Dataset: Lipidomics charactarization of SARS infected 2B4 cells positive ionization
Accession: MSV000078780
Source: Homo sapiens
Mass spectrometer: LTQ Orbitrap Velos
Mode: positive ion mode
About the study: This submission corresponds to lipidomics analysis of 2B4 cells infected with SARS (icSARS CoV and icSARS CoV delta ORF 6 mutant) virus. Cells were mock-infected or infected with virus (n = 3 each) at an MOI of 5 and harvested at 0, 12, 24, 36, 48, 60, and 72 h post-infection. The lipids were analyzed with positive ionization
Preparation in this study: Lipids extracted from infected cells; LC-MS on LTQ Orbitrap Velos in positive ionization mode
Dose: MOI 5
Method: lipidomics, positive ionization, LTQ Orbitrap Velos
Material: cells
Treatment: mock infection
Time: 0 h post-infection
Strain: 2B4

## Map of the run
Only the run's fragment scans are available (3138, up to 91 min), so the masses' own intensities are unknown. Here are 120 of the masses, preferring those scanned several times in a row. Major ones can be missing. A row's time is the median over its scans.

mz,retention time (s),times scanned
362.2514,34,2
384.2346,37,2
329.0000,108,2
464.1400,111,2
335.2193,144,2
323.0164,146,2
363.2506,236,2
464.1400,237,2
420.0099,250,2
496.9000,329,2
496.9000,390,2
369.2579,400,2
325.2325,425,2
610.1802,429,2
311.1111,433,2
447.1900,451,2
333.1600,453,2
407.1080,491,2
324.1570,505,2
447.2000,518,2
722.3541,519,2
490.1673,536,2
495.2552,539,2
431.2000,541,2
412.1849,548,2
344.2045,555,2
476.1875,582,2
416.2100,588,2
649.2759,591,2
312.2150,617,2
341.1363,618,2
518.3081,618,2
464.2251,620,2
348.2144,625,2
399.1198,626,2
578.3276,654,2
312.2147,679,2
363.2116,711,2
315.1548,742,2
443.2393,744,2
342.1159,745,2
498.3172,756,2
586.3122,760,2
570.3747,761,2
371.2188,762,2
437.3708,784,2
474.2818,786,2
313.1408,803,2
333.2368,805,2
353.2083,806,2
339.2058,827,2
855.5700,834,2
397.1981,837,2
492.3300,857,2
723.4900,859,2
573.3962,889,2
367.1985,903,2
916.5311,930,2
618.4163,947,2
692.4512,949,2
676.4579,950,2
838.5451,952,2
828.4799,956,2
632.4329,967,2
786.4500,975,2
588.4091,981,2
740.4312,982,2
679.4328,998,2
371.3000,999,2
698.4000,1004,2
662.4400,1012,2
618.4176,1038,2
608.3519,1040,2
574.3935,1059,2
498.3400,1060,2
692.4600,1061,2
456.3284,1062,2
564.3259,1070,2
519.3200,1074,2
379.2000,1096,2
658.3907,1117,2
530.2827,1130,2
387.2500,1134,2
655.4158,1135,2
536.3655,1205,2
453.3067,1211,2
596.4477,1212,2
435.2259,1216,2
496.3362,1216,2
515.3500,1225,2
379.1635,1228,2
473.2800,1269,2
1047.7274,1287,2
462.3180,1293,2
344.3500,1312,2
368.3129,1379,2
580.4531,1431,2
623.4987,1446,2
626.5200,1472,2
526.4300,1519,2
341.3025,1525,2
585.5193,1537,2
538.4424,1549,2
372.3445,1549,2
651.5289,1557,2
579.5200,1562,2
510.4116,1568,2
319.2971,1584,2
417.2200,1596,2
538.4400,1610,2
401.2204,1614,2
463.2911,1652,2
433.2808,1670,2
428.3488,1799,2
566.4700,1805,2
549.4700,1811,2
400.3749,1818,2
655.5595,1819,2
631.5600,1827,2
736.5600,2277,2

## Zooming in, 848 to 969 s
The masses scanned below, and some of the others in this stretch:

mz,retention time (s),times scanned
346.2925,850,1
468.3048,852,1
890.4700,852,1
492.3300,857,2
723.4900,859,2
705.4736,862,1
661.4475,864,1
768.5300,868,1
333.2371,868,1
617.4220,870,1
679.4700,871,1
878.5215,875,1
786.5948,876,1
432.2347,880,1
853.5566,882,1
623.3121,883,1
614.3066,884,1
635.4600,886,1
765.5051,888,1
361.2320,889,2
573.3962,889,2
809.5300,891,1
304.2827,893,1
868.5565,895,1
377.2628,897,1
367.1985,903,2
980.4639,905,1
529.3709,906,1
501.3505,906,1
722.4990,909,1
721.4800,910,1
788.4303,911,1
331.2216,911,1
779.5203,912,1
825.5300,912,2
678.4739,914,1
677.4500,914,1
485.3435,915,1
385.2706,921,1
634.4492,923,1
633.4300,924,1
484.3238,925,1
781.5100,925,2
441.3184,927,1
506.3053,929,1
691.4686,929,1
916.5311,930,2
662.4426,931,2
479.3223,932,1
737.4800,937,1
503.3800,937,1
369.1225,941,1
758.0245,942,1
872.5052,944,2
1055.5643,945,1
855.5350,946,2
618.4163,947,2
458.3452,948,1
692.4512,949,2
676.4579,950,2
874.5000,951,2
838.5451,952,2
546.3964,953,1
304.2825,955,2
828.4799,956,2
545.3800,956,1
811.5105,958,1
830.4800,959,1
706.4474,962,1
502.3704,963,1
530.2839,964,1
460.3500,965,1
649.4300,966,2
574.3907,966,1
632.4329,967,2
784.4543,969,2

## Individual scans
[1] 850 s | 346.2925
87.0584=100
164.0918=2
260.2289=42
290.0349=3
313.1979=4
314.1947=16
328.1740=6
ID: Tentative composition C19H40NO4+. This scan alone may not settle the call. Some main peaks are unassigned, so the spectrum may be mixed.

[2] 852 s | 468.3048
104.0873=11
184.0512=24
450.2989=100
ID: Composition C22H47NO7P+; not identified further. This scan alone may not settle the call.

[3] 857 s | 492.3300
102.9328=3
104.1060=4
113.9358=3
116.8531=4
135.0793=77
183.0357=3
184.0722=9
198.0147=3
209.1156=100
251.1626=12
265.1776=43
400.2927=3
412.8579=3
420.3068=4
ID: Likely formula C28H42O6 ([M+NH4]+, ion C28H46NO6+). Likely class: Benzene and substituted derivatives.
Peak formulas, by exact mass:
135.0793 C9H11O+
209.1156 C12H17O3+
251.1626 C15H23O3+
265.1776 C16H25O3+
Candidates for C28H42O6 [M+NH4]+, with the chance of each:
CC(C)OCC(O)COc1ccc(C(C)(C)c2ccc(OCC(O)COC(C)(C)C)cc2)cc1 (20%)
CCC(C)OCC(O)COc1ccc(C(C)(C)c2ccc(OCC(O)COC(C)C)cc2)cc1 (14%)
none of these (66%)

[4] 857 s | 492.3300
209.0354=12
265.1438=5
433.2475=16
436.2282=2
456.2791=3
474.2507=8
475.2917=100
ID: Composition C28H46NO6+; not identified further. This scan alone may not settle the call.

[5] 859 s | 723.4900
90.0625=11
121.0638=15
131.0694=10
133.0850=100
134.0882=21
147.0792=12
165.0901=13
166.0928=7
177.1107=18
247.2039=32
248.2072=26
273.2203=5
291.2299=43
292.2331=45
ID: By mass alone: 133.0850 C6H13O3+, 131.0694 C6H11O3+. Possible markers: 133.0850 (polyethylene glycol unit).

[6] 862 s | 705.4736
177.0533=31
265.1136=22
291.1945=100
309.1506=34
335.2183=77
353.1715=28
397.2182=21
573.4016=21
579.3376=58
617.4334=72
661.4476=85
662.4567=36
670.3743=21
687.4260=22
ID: Likely formula C37H68O12 ([M+H]+, ion C37H69O12+). This scan alone may not settle the call.
Peak formulas, by exact mass:
177.0533 C10H9O3+
291.1945 C18H27O3+
335.2183 C20H31O4+
353.1715 C22H25O4+
661.4476 C35H65O11+
Candidates for C37H68O12 [M+H]+, with the chance of each:
CCCCCCCCCc1ccc(OCCOCCOCCOCCOCCOCCOCCOCCOCCOCCOCCO)cc1 (38%)
none of these (62%)

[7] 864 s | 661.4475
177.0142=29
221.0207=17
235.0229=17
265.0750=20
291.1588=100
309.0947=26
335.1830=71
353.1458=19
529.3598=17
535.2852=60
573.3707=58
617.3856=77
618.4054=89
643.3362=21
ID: Tentative composition C35H65O11+. This scan alone may not settle the call. Some main peaks are unassigned, so the spectrum may be mixed.

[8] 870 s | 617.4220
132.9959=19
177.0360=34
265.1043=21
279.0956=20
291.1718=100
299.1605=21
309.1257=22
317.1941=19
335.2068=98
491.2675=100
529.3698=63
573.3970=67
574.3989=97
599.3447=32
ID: Composition C33H61O10+; not identified further. This scan alone may not settle the call. Some main peaks are unassigned, so the spectrum may be mixed.

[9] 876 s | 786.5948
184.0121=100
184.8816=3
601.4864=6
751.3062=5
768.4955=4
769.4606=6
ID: Tentative composition C44H85NO8P+. Likely class: Glycerophospholipids.

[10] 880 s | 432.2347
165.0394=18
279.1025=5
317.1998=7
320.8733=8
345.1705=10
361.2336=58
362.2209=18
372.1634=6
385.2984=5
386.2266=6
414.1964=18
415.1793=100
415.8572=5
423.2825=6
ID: Tentative composition C24H34NO6+. This scan alone may not settle the call. Some main peaks are unassigned, so the spectrum may be mixed.

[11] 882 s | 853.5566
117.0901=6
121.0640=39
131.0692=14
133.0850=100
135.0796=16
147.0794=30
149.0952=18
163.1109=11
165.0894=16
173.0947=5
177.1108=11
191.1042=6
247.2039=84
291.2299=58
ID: By mass alone: 163.1109 C11H15O+, 149.0952 C10H13O+, 135.0796 C9H11O+, 133.0850 C6H13O3+, 121.0640 C8H9O+. Possible markers: 133.0850 (polyethylene glycol unit).

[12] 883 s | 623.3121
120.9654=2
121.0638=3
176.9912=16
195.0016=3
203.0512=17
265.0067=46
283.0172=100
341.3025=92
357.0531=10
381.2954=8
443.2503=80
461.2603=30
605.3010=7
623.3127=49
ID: Probably LPI 18:0, C27H53O12P, as [M+Na]+.
Peak formulas, by exact mass:
176.9912 C3H7NaO5P+
203.0512 C6H12NaO6+
265.0067 C6H11NaO8P+
283.0172 C6H13NaO9P+
341.3025 C21H41O3+
357.0531 C9H19NaO11P+
443.2503 C21H41NaO6P+
461.2603 C21H43NaO7P+
605.3010 C27H51NaO11P+
623.3127 C27H53NaO12P+ precursor

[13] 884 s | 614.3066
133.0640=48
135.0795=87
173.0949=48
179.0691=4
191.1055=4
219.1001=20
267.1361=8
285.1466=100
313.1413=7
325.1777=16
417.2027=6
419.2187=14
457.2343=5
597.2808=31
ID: Tentatively CC(C)(c1ccc(OCC(O)COc2ccc(Cc3ccc(OCC4CO4)cc3)cc2)cc1)c1ccc(OCC2CO2)cc1 or a related isomer (C37H40O7, [M+NH4]+).
Peak formulas, by exact mass:
133.0640 C9H9O+
135.0795 C9H11O+
173.0949 C12H13O+
191.1055 C12H15O2+
219.1001 C13H15O3+
267.1361 C18H19O2+
285.1466 C18H21O3+
313.1413 C19H21O4+
325.1777 C21H25O3+
417.2027 C27H29O4+
419.2187 C27H31O4+
457.2343 C30H33O4+
597.2808 C37H41O7+

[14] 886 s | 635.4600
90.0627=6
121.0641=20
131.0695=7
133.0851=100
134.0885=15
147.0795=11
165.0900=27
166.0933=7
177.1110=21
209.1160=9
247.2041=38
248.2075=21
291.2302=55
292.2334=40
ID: By mass alone: 133.0851 C6H13O3+, 131.0695 C6H11O3+, 121.0641 C8H9O+. Possible markers: 133.0851 (polyethylene glycol unit). Tentative formulas, best first: C36H63N2O7+, score 0.14.

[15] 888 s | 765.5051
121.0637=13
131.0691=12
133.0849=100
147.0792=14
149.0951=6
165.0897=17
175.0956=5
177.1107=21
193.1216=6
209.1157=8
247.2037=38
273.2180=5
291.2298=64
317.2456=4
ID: Tentative composition C38H73N2O13+.
Peak formulas, by exact mass:
121.0637 C8H9O+
131.0691 C6H11O3+
133.0849 C6H13O3+
147.0792 C10H11O+
149.0951 C10H13O+
165.0897 C10H13O2+
175.0956 C8H15O4+
177.1107 C8H17O4+
193.1216 C12H17O2+
209.1157 C12H17O3+
247.2037 C17H27O+
273.2180 C19H29O+
291.2298 C19H31O2+

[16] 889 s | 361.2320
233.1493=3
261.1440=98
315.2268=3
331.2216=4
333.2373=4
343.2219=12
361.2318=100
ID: Likely formula C20H34O4 ([M+Na]+, ion C20H34NaO4+). Another ion of the same compound would help confirm this.
Peak formulas, by exact mass:
261.1440 C14H22NaO3+
331.2216 C19H32NaO3+
343.2219 C20H32NaO3+
361.2318 C20H34NaO4+ precursor

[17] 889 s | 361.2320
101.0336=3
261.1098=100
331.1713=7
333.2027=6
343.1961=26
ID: Tentative composition C20H34NaO4+. Another ion of the same compound would help confirm this.

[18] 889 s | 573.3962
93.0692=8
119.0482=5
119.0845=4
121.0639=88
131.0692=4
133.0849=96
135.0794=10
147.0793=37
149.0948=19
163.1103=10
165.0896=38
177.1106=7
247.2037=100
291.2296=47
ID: Tentatively CCCCCCCCCc1ccc(OCCOCCOCCOCCOCCOCCOCCOCCO)cc1 (C31H56O9, [M+H]+). Likely class: Phenol ethers.
Peak formulas, by exact mass:
93.0692 C7H9+
119.0482 C8H7O+
119.0845 C9H11+
121.0639 C8H9O+
131.0692 C6H11O3+
135.0794 C9H11O+
147.0793 C10H11O+
149.0948 C10H13O+
163.1103 C11H15O+
165.0896 C10H13O2+
247.2037 C17H27O+
291.2296 C19H31O2+
Candidates for C31H56O9 [M+H]+, with the chance of each:
CCCCCCCCCc1ccc(OCCOCCOCCOCCOCCOCCOCCOCCO)cc1 (54%)
CCCCCCC(C)(C)c1ccc(OCCOCCOCCOCCOCCOCCOCCOCCO)cc1 (3%)
CCC(C)CCC(CC)c1ccc(OCCOCCOCCOCCOCCOCCOCCOCCO)cc1 (3%)
none of these (40%)

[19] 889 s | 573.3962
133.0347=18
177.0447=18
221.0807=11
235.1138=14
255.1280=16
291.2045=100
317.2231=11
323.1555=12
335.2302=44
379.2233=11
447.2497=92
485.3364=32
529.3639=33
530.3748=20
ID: Tentative composition C31H57O9+. This scan alone may not settle the call. Some main peaks are unassigned, so the spectrum may be mixed.

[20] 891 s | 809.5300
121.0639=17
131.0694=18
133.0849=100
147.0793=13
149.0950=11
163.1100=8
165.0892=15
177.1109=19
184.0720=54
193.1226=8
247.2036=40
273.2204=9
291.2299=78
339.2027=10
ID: By mass alone: 149.0950 C10H13O+, 131.0694 C6H11O3+.

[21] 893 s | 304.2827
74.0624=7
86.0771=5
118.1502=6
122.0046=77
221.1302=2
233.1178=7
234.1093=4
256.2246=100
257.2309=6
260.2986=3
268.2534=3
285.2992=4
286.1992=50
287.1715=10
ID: Tentative composition C17H38NO3+.

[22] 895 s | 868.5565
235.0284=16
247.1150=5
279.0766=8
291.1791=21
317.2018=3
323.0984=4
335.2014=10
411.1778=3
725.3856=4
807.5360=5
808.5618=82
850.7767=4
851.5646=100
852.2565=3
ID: Composition C43H82NO16+; not identified further. This scan alone may not settle the call.

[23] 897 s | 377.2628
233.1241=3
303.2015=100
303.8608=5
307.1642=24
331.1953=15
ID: Tentative composition C21H38NaO4+. This scan alone may not settle the call. Some main peaks are unassigned, so the spectrum may be mixed.

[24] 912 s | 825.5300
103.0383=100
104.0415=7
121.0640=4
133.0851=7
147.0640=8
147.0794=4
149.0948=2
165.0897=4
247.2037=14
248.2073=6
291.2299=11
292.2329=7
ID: By mass alone: 133.0851 C6H13O3+, 103.0383 C4H7O3+.

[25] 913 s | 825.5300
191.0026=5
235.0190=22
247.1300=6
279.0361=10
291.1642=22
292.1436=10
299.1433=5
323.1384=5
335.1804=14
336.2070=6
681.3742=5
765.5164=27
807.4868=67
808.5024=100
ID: Tentative composition C46H73N4O9+.
Peak formulas, by exact mass:
235.0190 C6H7N2O8+
291.1642 C11H23N4O5+
299.1433 C10H23N2O8+
323.1384 C19H19N2O3+
335.1804 C14H27N2O7+
808.5024 C46H70N3O9+

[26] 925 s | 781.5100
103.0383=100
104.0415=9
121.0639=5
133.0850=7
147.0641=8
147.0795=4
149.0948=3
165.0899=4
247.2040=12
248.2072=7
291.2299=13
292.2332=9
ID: By mass alone: 133.0850 C6H13O3+, 121.0639 C8H9O+, 103.0383 C4H7O3+.

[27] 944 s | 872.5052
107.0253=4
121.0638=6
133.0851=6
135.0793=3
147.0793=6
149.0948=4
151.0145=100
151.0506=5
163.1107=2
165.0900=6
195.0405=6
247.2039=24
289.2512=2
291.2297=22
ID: Tentative composition C48H74NO13+. This scan alone may not settle the call. Some main peaks are unassigned, so the spectrum may be mixed.

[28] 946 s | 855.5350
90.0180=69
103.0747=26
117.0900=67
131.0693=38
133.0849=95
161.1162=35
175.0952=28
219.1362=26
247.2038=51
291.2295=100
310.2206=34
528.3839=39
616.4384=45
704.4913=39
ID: By mass alone: 161.1162 C8H17O3+, 103.0747 C5H11O2+.

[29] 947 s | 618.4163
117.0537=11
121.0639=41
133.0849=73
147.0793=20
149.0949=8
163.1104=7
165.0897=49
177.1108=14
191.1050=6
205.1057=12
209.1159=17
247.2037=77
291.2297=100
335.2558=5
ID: Likely formula C32H56O10 ([M+NH4]+, ion C32H60NO10+). Likely class: Benzene and substituted derivatives.
Peak formulas, by exact mass:
117.0537 C5H9O3+
121.0639 C8H9O+
133.0849 C6H13O3+
147.0793 C10H11O+
149.0949 C10H13O+
163.1104 C11H15O+
165.0897 C10H13O2+
177.1108 C8H17O4+
191.1050 C12H15O2+
205.1057 C9H17O5+
209.1159 C12H17O3+
247.2037 C17H27O+
291.2297 C19H31O2+
335.2558 C21H35O3+
Candidates for C32H56O10 [M+NH4]+, with the chance of each:
CCCCCCCCCc1ccc(OCCOCCOCCOCCOCCOCCOCCOCCC(=O)O)cc1 (48%)
CCCCCCCCCc1ccc(OCCOCCOCCOCCOCCOCCOCCOCC(=O)OC)cc1 (6%)
none of these (46%)

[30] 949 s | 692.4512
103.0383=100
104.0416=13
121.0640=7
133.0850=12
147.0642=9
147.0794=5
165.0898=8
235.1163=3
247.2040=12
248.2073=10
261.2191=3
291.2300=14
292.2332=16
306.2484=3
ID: By mass alone: 133.0850 C6H13O3+, 121.0640 C8H9O+, 103.0383 C4H7O3+.

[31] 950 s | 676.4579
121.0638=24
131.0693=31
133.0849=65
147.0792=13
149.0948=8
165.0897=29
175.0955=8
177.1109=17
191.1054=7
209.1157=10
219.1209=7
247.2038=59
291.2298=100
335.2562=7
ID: Tentatively CCCCCCCCCc1ccc(OCCOCCOCCOCCOCCOCCOCCOCCOCCOCC=O)cc1 or a related isomer (C35H62O11, [M+NH4]+). Likely class: Phenol ethers.
Peak formulas, by exact mass:
121.0638 C8H9O+
131.0693 C6H11O3+
133.0849 C6H13O3+
147.0792 C10H11O+
149.0948 C10H13O+
165.0897 C10H13O2+
175.0955 C8H15O4+
177.1109 C8H17O4+
191.1054 C12H15O2+
209.1157 C12H17O3+
219.1209 C10H19O5+
247.2038 C17H27O+
291.2298 C19H31O2+
335.2562 C21H35O3+

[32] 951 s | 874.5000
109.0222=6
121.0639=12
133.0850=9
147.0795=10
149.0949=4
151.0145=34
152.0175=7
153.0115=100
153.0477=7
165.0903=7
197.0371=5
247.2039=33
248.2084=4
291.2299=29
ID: By mass alone: 133.0850 C6H13O3+, 121.0639 C8H9O+.

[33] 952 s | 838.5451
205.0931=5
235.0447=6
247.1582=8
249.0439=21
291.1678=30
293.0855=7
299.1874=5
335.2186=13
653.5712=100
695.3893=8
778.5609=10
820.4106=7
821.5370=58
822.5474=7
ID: Tentative composition C42H80NO15+. This scan alone may not settle the call.

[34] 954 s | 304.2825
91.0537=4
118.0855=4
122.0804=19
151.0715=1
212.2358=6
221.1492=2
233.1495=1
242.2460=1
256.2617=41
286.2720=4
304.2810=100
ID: Tentatively N,N-bis(2-hydroxyethyl)tridecan-1-amine oxide, CCCCCCCCCCCCC[N+]([O-])(CCO)CCO or a related isomer (C17H37NO3, [M+H]+). Likely class: Organonitrogen compounds.
Peak formulas, by exact mass:
91.0537 C7H7+
118.0855 C5H12NO2+
122.0804 C4H12NO3+
212.2358 C14H30N+
256.2617 C16H34NO+
286.2720 C17H36NO2+
304.2810 C17H38NO3+ precursor
Candidates for C17H37NO3 [M+H]+, with the chance of each:
N,N-bis(2-hydroxyethyl)tridecan-1-amine oxide, CCCCCCCCCCCCC[N+]([O-])(CCO)CCO (39%)
none of these (61%)

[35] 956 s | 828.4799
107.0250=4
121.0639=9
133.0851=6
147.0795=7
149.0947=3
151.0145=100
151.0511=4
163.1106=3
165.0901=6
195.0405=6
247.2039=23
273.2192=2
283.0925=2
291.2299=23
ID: By mass alone: 133.0851 C6H13O3+, 121.0639 C8H9O+.

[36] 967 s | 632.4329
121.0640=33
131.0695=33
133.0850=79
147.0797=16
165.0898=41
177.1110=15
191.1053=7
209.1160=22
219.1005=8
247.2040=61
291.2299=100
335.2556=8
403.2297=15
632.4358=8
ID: Likely formula C33H58O10 ([M+NH4]+, ion C33H62NO10+).
Peak formulas, by exact mass:
121.0640 C8H9O+
131.0695 C6H11O3+
133.0850 C6H13O3+
147.0797 C10H11O+
165.0898 C10H13O2+
177.1110 C8H17O4+
191.1053 C12H15O2+
209.1160 C12H17O3+
219.1005 C13H15O3+
247.2040 C17H27O+
291.2299 C19H31O2+
335.2556 C21H35O3+
403.2297 C20H35O8+
632.4358 C33H62NO10+ precursor
Candidates for C33H58O10 [M+NH4]+, with the chance of each:
CCCCCCCCCc1ccc(OCCOCCOCCOCCOCCOCCOCCOCCC(=O)OC)cc1 (48%)
CCCCCCCCCc1ccc(OCCOCCOCCOCCOCCOCCOCCOCCOCC=O)cc1 (7%)
CCCCCCCCCc1ccc(OCCOCCOCCOCCOCCOCCOCCOCCOC(C)=O)cc1 (4%)
none of these (41%)

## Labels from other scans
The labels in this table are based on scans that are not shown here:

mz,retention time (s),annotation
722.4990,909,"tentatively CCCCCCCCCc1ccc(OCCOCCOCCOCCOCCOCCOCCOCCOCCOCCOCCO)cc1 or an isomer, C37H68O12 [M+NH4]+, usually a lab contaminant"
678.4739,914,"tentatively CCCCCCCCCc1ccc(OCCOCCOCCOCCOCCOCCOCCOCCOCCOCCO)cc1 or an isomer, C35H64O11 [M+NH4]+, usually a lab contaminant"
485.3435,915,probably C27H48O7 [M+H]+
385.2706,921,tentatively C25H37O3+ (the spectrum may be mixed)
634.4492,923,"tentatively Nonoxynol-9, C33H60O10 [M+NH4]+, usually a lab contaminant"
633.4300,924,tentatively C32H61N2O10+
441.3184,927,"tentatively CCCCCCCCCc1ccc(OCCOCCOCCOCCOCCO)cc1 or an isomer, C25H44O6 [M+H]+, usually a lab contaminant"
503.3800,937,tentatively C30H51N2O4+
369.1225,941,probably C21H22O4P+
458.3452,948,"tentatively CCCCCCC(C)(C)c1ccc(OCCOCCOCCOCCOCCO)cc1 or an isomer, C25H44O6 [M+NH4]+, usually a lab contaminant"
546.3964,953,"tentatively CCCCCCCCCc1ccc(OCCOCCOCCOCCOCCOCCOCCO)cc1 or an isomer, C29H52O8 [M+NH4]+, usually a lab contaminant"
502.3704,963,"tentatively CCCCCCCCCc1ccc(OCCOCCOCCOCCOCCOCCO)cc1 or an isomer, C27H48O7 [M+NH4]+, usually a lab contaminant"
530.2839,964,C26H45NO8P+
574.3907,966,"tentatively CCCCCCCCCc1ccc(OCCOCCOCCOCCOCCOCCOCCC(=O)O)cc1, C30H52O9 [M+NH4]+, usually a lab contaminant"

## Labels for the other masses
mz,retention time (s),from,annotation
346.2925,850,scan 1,tentatively C19H40NO4+ (the spectrum may be mixed)
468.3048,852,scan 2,probably C22H47NO7P+
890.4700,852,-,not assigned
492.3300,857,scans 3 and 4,probably C28H42O6 [M+NH4]+
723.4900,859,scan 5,not assigned
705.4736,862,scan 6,probably C37H68O12 [M+H]+
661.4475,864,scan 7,tentatively C35H65O11+ (the spectrum may be mixed)
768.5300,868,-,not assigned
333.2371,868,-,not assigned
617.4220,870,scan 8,probably C33H61O10+ (the spectrum may be mixed)
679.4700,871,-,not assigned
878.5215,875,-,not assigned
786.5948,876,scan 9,tentatively C44H85NO8P+
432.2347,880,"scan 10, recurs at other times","tentatively C24H34NO6+ (the spectrum may be mixed) (perhaps background, or a peak's tail)"
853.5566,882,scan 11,not assigned
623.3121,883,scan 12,"likely LPI 18:0, C27H53O12P [M+Na]+"
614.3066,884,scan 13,"tentatively CC(C)(c1ccc(OCC(O)COc2ccc(Cc3ccc(OCC4CO4)cc3)cc2)cc1)c1ccc(OCC2CO2)cc1 or an isomer, C37H40O7 [M+NH4]+"
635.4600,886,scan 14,not assigned
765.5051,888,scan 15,tentatively C38H73N2O13+
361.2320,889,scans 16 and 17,probably C20H34O4 [M+Na]+
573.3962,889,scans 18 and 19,"tentatively CCCCCCCCCc1ccc(OCCOCCOCCOCCOCCOCCOCCOCCO)cc1, C31H56O9 [M+H]+, usually a lab contaminant"
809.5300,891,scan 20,not assigned
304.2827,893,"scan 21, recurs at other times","tentatively C17H38NO3+ (perhaps background, or a peak's tail)"
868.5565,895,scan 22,probably C43H82NO16+
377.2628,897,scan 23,tentatively C21H38NaO4+ (the spectrum may be mixed)
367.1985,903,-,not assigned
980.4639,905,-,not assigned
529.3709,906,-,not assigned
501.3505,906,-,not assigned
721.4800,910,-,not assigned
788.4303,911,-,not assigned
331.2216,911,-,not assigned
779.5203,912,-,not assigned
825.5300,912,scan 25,tentatively C46H73N4O9+
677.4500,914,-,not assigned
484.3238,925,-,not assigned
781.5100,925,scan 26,not assigned
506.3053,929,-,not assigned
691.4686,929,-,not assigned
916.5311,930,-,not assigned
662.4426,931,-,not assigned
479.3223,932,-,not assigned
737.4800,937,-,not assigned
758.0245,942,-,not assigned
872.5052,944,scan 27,tentatively C48H74NO13+ (the spectrum may be mixed)
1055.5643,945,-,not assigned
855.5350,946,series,"likely an ethoxylated polymer, one of a series 44.026 Da apart in neutral mass"
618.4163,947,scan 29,probably C32H56O10 [M+NH4]+
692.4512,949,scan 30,not assigned
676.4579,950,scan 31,"tentatively CCCCCCCCCc1ccc(OCCOCCOCCOCCOCCOCCOCCOCCOCCOCC=O)cc1 or an isomer, C35H62O11 [M+NH4]+, usually a lab contaminant"
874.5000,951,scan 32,not assigned
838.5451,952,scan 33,tentatively C42H80NO15+
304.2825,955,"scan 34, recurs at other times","tentatively N,N-bis(2-hydroxyethyl)tridecan-1-amine oxide or an isomer, C17H37NO3 [M+H]+, usually a lab contaminant (perhaps background, or a peak's tail)"
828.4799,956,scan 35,not assigned
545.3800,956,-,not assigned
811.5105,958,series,"likely an ethoxylated polymer, one of a series 44.026 Da apart in neutral mass"
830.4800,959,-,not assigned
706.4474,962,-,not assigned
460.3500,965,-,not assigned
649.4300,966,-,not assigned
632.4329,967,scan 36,probably C33H58O10 [M+NH4]+
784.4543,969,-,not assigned